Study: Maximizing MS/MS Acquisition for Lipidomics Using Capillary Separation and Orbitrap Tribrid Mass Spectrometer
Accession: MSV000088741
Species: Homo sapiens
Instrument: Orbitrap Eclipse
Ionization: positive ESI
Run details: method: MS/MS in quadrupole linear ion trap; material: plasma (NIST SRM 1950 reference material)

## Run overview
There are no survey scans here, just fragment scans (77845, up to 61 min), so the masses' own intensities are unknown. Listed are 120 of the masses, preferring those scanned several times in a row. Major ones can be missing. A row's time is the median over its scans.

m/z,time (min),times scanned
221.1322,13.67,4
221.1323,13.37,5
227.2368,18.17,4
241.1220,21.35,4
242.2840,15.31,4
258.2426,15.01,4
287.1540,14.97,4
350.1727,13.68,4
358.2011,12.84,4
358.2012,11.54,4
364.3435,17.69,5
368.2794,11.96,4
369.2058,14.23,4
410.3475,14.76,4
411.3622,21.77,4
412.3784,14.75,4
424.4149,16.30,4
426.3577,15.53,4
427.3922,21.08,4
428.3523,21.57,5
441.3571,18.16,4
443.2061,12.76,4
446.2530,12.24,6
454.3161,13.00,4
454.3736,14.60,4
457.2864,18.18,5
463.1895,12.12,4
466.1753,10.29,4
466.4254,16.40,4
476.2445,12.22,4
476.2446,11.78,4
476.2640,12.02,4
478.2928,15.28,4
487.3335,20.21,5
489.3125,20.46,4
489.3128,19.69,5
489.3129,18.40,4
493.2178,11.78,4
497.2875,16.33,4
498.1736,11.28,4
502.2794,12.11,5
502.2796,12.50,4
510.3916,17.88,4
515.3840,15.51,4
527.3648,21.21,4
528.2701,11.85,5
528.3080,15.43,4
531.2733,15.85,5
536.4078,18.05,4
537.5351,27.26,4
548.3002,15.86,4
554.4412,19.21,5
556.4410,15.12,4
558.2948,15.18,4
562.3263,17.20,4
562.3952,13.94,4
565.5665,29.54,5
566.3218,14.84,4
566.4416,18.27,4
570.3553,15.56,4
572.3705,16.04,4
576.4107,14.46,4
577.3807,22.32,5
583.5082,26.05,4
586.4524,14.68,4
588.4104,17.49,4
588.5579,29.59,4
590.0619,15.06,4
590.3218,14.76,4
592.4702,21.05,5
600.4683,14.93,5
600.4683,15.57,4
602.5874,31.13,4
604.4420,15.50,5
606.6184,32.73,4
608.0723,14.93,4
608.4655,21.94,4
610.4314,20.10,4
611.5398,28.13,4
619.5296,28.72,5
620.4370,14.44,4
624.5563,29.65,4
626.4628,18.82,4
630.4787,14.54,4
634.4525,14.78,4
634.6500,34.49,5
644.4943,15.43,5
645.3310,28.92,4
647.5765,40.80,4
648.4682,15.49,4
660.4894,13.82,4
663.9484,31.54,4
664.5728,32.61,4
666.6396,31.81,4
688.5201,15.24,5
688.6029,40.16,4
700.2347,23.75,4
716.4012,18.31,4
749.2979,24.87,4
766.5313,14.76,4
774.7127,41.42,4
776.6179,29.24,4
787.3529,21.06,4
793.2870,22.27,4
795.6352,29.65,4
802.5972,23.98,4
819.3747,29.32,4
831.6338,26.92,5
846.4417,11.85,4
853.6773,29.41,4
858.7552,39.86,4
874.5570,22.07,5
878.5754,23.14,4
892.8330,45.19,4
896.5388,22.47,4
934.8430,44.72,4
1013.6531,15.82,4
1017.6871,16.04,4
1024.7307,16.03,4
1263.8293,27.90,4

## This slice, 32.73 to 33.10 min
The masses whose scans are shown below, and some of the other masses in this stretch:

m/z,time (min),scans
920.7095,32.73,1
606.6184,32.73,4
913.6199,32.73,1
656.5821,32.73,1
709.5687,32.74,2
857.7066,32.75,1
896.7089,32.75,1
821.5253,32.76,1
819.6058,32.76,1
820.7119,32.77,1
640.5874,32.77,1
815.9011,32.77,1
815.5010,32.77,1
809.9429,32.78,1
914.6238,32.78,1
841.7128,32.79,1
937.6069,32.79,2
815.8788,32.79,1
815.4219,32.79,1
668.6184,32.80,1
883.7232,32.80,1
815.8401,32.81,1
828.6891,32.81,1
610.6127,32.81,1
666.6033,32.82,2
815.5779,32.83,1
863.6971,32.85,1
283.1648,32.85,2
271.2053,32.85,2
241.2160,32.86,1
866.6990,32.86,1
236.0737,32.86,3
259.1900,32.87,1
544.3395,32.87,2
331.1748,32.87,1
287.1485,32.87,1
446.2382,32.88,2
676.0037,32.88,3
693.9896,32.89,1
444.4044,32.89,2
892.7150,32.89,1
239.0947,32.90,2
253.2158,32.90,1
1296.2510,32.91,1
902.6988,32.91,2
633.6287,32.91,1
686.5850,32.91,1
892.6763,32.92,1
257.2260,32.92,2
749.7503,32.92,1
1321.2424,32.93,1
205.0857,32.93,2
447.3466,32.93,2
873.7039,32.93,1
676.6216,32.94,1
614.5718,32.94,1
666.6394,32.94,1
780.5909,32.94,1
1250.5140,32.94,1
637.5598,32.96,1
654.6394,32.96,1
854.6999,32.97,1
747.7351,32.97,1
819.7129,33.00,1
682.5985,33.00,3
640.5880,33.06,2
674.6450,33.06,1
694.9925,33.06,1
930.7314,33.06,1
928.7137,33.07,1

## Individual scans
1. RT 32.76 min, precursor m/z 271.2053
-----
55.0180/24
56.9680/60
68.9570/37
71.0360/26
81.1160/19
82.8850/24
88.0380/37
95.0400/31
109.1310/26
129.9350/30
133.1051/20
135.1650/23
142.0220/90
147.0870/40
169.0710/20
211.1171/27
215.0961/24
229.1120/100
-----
Unassigned.

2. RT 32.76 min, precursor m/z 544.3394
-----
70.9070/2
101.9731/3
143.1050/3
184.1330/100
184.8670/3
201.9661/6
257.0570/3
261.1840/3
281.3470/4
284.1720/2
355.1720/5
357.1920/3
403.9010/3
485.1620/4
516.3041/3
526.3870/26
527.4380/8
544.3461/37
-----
C28H51NO7P+; most likely C28H50NO7P as [M+H]+. No structure assigned. A better scan would help confirm this. (p = 0.73).
Peak formulas, by exact mass: m/z 184.1330 C10H18NO2+

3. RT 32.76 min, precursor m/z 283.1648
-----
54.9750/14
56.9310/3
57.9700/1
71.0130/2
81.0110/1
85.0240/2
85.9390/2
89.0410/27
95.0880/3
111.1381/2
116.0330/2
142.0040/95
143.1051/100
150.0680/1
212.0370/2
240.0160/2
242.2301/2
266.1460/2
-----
Ion formula probably C14H23N2O4+. A better scan would help confirm this. Some main peaks are unassigned, so the spectrum may be mixed.

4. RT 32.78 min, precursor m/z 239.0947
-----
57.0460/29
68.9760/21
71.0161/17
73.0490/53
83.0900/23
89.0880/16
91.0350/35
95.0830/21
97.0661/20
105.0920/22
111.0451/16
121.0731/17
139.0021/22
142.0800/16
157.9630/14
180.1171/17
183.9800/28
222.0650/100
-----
Not annotated.

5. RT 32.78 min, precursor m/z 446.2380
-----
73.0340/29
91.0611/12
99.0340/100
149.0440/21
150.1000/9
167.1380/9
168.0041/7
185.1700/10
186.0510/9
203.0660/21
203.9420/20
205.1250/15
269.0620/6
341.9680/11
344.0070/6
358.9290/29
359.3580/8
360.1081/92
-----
Ion formula probably C21H36NO9+. A better scan would help confirm this. Some main peaks are unassigned, so the spectrum may be mixed.

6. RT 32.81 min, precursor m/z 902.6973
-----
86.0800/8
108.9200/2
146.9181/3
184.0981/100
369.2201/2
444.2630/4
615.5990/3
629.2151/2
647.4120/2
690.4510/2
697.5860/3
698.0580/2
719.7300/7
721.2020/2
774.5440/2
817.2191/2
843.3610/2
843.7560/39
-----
Lipid PC O-44:4 (C52H98NO7P, [M+Na]+); chains and positions are not fixed. This ion alone may not settle the call. (p = 0.92)

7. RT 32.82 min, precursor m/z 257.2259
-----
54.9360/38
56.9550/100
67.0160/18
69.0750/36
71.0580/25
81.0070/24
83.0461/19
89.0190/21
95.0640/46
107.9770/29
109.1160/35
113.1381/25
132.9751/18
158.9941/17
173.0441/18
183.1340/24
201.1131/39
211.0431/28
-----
Unknown.

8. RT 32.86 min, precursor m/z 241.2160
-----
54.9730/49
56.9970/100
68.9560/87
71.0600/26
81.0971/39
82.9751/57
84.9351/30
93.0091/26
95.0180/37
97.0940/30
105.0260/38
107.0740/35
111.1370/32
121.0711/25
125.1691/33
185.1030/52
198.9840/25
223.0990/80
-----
Ion formula probably C15H29O2+. Some main peaks are unassigned, so the spectrum may be mixed.

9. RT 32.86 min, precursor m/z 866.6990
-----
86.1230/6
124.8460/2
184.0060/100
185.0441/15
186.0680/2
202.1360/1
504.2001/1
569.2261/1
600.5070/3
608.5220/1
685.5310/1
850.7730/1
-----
Ion formula probably C51H97NO7P+. A better scan would help confirm this. (p = 0.73)

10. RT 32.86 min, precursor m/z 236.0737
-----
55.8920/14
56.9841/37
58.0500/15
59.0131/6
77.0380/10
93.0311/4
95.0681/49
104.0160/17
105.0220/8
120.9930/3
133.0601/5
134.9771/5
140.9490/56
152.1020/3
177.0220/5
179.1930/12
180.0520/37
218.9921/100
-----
No annotation.

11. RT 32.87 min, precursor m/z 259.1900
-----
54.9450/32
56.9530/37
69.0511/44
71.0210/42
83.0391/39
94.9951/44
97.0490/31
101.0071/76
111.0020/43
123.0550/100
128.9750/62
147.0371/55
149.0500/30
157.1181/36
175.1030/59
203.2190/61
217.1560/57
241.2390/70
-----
No confident match or formula.

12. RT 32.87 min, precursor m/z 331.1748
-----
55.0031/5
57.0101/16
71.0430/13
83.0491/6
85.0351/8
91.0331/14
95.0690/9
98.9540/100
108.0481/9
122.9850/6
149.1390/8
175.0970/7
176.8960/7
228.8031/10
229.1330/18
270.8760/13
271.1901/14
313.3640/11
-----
No annotation.

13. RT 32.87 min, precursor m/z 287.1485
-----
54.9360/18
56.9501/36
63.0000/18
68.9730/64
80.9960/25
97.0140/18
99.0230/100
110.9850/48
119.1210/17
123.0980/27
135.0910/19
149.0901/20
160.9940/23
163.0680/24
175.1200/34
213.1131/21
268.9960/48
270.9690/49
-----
No confident match or formula.

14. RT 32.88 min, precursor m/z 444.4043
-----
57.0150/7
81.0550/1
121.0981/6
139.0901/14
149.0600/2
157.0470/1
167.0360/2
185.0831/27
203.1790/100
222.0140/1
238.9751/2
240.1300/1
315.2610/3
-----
Ion formula probably C26H54NO4+. A better scan would help confirm this. (p = 0.83).
Peak formulas, by exact mass: m/z 203.1790 C15H23+

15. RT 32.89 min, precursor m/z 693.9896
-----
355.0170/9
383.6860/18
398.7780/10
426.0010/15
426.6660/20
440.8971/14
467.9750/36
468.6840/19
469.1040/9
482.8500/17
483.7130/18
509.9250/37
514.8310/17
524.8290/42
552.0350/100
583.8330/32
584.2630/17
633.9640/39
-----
Likely inorganic or metal-containing ion. (p = 0.65)

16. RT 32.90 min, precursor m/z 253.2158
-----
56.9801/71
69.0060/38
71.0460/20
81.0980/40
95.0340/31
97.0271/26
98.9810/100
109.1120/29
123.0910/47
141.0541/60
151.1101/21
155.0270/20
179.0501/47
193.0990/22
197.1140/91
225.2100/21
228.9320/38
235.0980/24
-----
Not annotated.

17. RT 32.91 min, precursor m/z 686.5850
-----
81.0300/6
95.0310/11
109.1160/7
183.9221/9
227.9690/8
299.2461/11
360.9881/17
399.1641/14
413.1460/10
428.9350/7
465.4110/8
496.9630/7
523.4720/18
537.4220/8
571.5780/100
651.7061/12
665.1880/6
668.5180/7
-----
Tentatively the lipid Cer 42:2;O2 (C42H81NO3, [M+K]+). This ion alone may not settle the call. (p = 0.64).
Peak formulas, by exact mass: m/z 571.5780 C40H75O+ loss of C2H6KNO2

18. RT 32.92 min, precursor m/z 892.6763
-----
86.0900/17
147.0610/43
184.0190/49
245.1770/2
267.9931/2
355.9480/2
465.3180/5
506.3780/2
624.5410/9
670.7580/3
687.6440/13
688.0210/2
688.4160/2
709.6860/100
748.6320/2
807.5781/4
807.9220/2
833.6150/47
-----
The ion is C50H96NNaO8P+. A better scan would help confirm this.

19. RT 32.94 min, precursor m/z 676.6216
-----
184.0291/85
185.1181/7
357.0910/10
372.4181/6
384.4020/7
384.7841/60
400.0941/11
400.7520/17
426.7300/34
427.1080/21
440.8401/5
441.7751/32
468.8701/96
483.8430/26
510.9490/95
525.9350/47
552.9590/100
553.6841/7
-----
Likely inorganic or metal-containing ion. (p = 0.65)

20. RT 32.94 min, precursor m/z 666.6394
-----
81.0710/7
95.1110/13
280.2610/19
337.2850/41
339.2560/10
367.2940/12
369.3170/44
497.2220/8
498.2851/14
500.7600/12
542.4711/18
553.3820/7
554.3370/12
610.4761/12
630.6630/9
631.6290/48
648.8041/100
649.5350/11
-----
Ion formula probably C42H84NO4+. Some main peaks are unassigned, so the spectrum may be mixed.

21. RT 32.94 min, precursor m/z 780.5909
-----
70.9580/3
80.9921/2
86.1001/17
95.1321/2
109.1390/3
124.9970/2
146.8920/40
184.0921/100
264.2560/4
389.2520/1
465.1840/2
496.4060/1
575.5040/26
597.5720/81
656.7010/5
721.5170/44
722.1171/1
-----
Ion formula probably C45H83NO7P+.

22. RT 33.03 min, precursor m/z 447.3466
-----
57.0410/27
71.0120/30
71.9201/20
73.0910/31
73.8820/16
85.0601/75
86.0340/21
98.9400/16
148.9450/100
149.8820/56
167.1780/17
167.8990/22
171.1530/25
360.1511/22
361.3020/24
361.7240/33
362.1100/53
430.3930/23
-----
Ion formula probably C28H47O4+. Some main peaks are unassigned, so the spectrum may be mixed.

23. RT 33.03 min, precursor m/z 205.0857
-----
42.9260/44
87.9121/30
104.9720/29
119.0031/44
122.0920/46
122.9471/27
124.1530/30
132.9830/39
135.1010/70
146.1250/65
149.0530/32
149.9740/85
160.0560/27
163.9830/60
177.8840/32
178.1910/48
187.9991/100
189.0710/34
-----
No annotation.

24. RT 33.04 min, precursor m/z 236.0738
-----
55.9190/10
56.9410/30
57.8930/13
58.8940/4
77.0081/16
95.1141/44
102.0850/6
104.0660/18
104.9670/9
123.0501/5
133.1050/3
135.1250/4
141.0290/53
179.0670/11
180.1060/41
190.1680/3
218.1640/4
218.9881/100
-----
The ion is C12H14NO2S+. A better scan would help confirm this. Some main peaks are unassigned, so the spectrum may be mixed.

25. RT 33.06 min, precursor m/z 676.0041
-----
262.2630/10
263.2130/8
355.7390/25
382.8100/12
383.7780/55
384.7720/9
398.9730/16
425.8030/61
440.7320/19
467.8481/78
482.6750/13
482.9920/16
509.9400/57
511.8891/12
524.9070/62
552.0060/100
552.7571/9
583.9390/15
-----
Likely inorganic or metal-containing ion. (p = 0.65)

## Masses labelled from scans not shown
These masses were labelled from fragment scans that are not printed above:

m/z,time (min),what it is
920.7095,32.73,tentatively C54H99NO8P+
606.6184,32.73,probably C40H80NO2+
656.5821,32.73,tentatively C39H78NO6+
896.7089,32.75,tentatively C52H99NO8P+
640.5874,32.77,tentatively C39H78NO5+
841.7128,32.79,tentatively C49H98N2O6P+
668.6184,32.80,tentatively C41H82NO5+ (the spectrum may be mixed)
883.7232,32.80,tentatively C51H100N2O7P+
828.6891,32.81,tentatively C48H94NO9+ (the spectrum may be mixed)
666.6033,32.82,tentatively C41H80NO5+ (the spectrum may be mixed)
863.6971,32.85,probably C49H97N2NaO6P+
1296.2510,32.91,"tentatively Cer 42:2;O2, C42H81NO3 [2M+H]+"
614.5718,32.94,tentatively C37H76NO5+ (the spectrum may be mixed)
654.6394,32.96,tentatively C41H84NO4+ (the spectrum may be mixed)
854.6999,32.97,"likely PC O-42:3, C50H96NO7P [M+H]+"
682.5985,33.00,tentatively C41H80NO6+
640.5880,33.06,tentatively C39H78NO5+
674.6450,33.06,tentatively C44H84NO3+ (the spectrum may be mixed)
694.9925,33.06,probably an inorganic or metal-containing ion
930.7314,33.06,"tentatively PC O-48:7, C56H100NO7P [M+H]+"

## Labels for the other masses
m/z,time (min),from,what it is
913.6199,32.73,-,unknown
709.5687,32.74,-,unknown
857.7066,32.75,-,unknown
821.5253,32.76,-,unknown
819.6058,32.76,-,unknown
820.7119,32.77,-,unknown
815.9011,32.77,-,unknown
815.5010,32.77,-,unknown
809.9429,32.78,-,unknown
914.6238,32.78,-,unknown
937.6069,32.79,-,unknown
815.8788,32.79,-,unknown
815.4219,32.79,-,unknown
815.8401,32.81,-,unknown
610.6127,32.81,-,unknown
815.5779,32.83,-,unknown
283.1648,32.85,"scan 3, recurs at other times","tentatively C14H23N2O4+ (the spectrum may be mixed) (perhaps background, or a peak's tail)"
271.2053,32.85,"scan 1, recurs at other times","unknown (perhaps background, or a peak's tail)"
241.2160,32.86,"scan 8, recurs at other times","tentatively C15H29O2+ (the spectrum may be mixed) (perhaps background, or a peak's tail)"
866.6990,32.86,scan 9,tentatively C51H97NO7P+
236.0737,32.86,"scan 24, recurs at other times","probably C12H14NO2S+ (the spectrum may be mixed) (perhaps background, or a peak's tail)"
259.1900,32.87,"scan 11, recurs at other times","unknown (perhaps background, or a peak's tail)"
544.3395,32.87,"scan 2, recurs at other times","probably C28H50NO7P [M+H]+ (perhaps background, or a peak's tail)"
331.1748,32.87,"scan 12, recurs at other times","unknown (perhaps background, or a peak's tail)"
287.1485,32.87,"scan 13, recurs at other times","unknown (perhaps background, or a peak's tail)"
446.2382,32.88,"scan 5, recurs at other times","tentatively C21H36NO9+ (the spectrum may be mixed) (perhaps background, or a peak's tail)"
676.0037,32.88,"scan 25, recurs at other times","probably an inorganic or metal-containing ion (perhaps background, or a peak's tail)"
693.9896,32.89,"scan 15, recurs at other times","probably an inorganic or metal-containing ion (perhaps background, or a peak's tail)"
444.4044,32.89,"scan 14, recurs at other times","tentatively C26H54NO4+ (perhaps background, or a peak's tail)"
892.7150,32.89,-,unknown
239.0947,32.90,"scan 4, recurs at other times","unknown (perhaps background, or a peak's tail)"
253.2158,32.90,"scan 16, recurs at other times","unknown (perhaps background, or a peak's tail)"
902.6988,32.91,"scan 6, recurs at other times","likely PC O-44:4, C52H98NO7P [M+Na]+ (perhaps background, or a peak's tail)"
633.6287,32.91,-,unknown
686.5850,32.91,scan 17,"tentatively Cer 42:2;O2, C42H81NO3 [M+K]+"
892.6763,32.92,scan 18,probably C50H96NNaO8P+
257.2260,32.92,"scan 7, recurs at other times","unknown (perhaps background, or a peak's tail)"
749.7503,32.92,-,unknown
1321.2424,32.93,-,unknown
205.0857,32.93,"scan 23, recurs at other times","unknown (perhaps background, or a peak's tail)"
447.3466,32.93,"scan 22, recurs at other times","tentatively C28H47O4+ (the spectrum may be mixed) (perhaps background, or a peak's tail)"
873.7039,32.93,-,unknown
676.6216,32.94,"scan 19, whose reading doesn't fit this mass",unknown
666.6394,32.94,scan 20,tentatively C42H84NO4+ (the spectrum may be mixed)
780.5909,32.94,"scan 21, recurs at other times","tentatively C45H83NO7P+ (perhaps background, or a peak's tail)"
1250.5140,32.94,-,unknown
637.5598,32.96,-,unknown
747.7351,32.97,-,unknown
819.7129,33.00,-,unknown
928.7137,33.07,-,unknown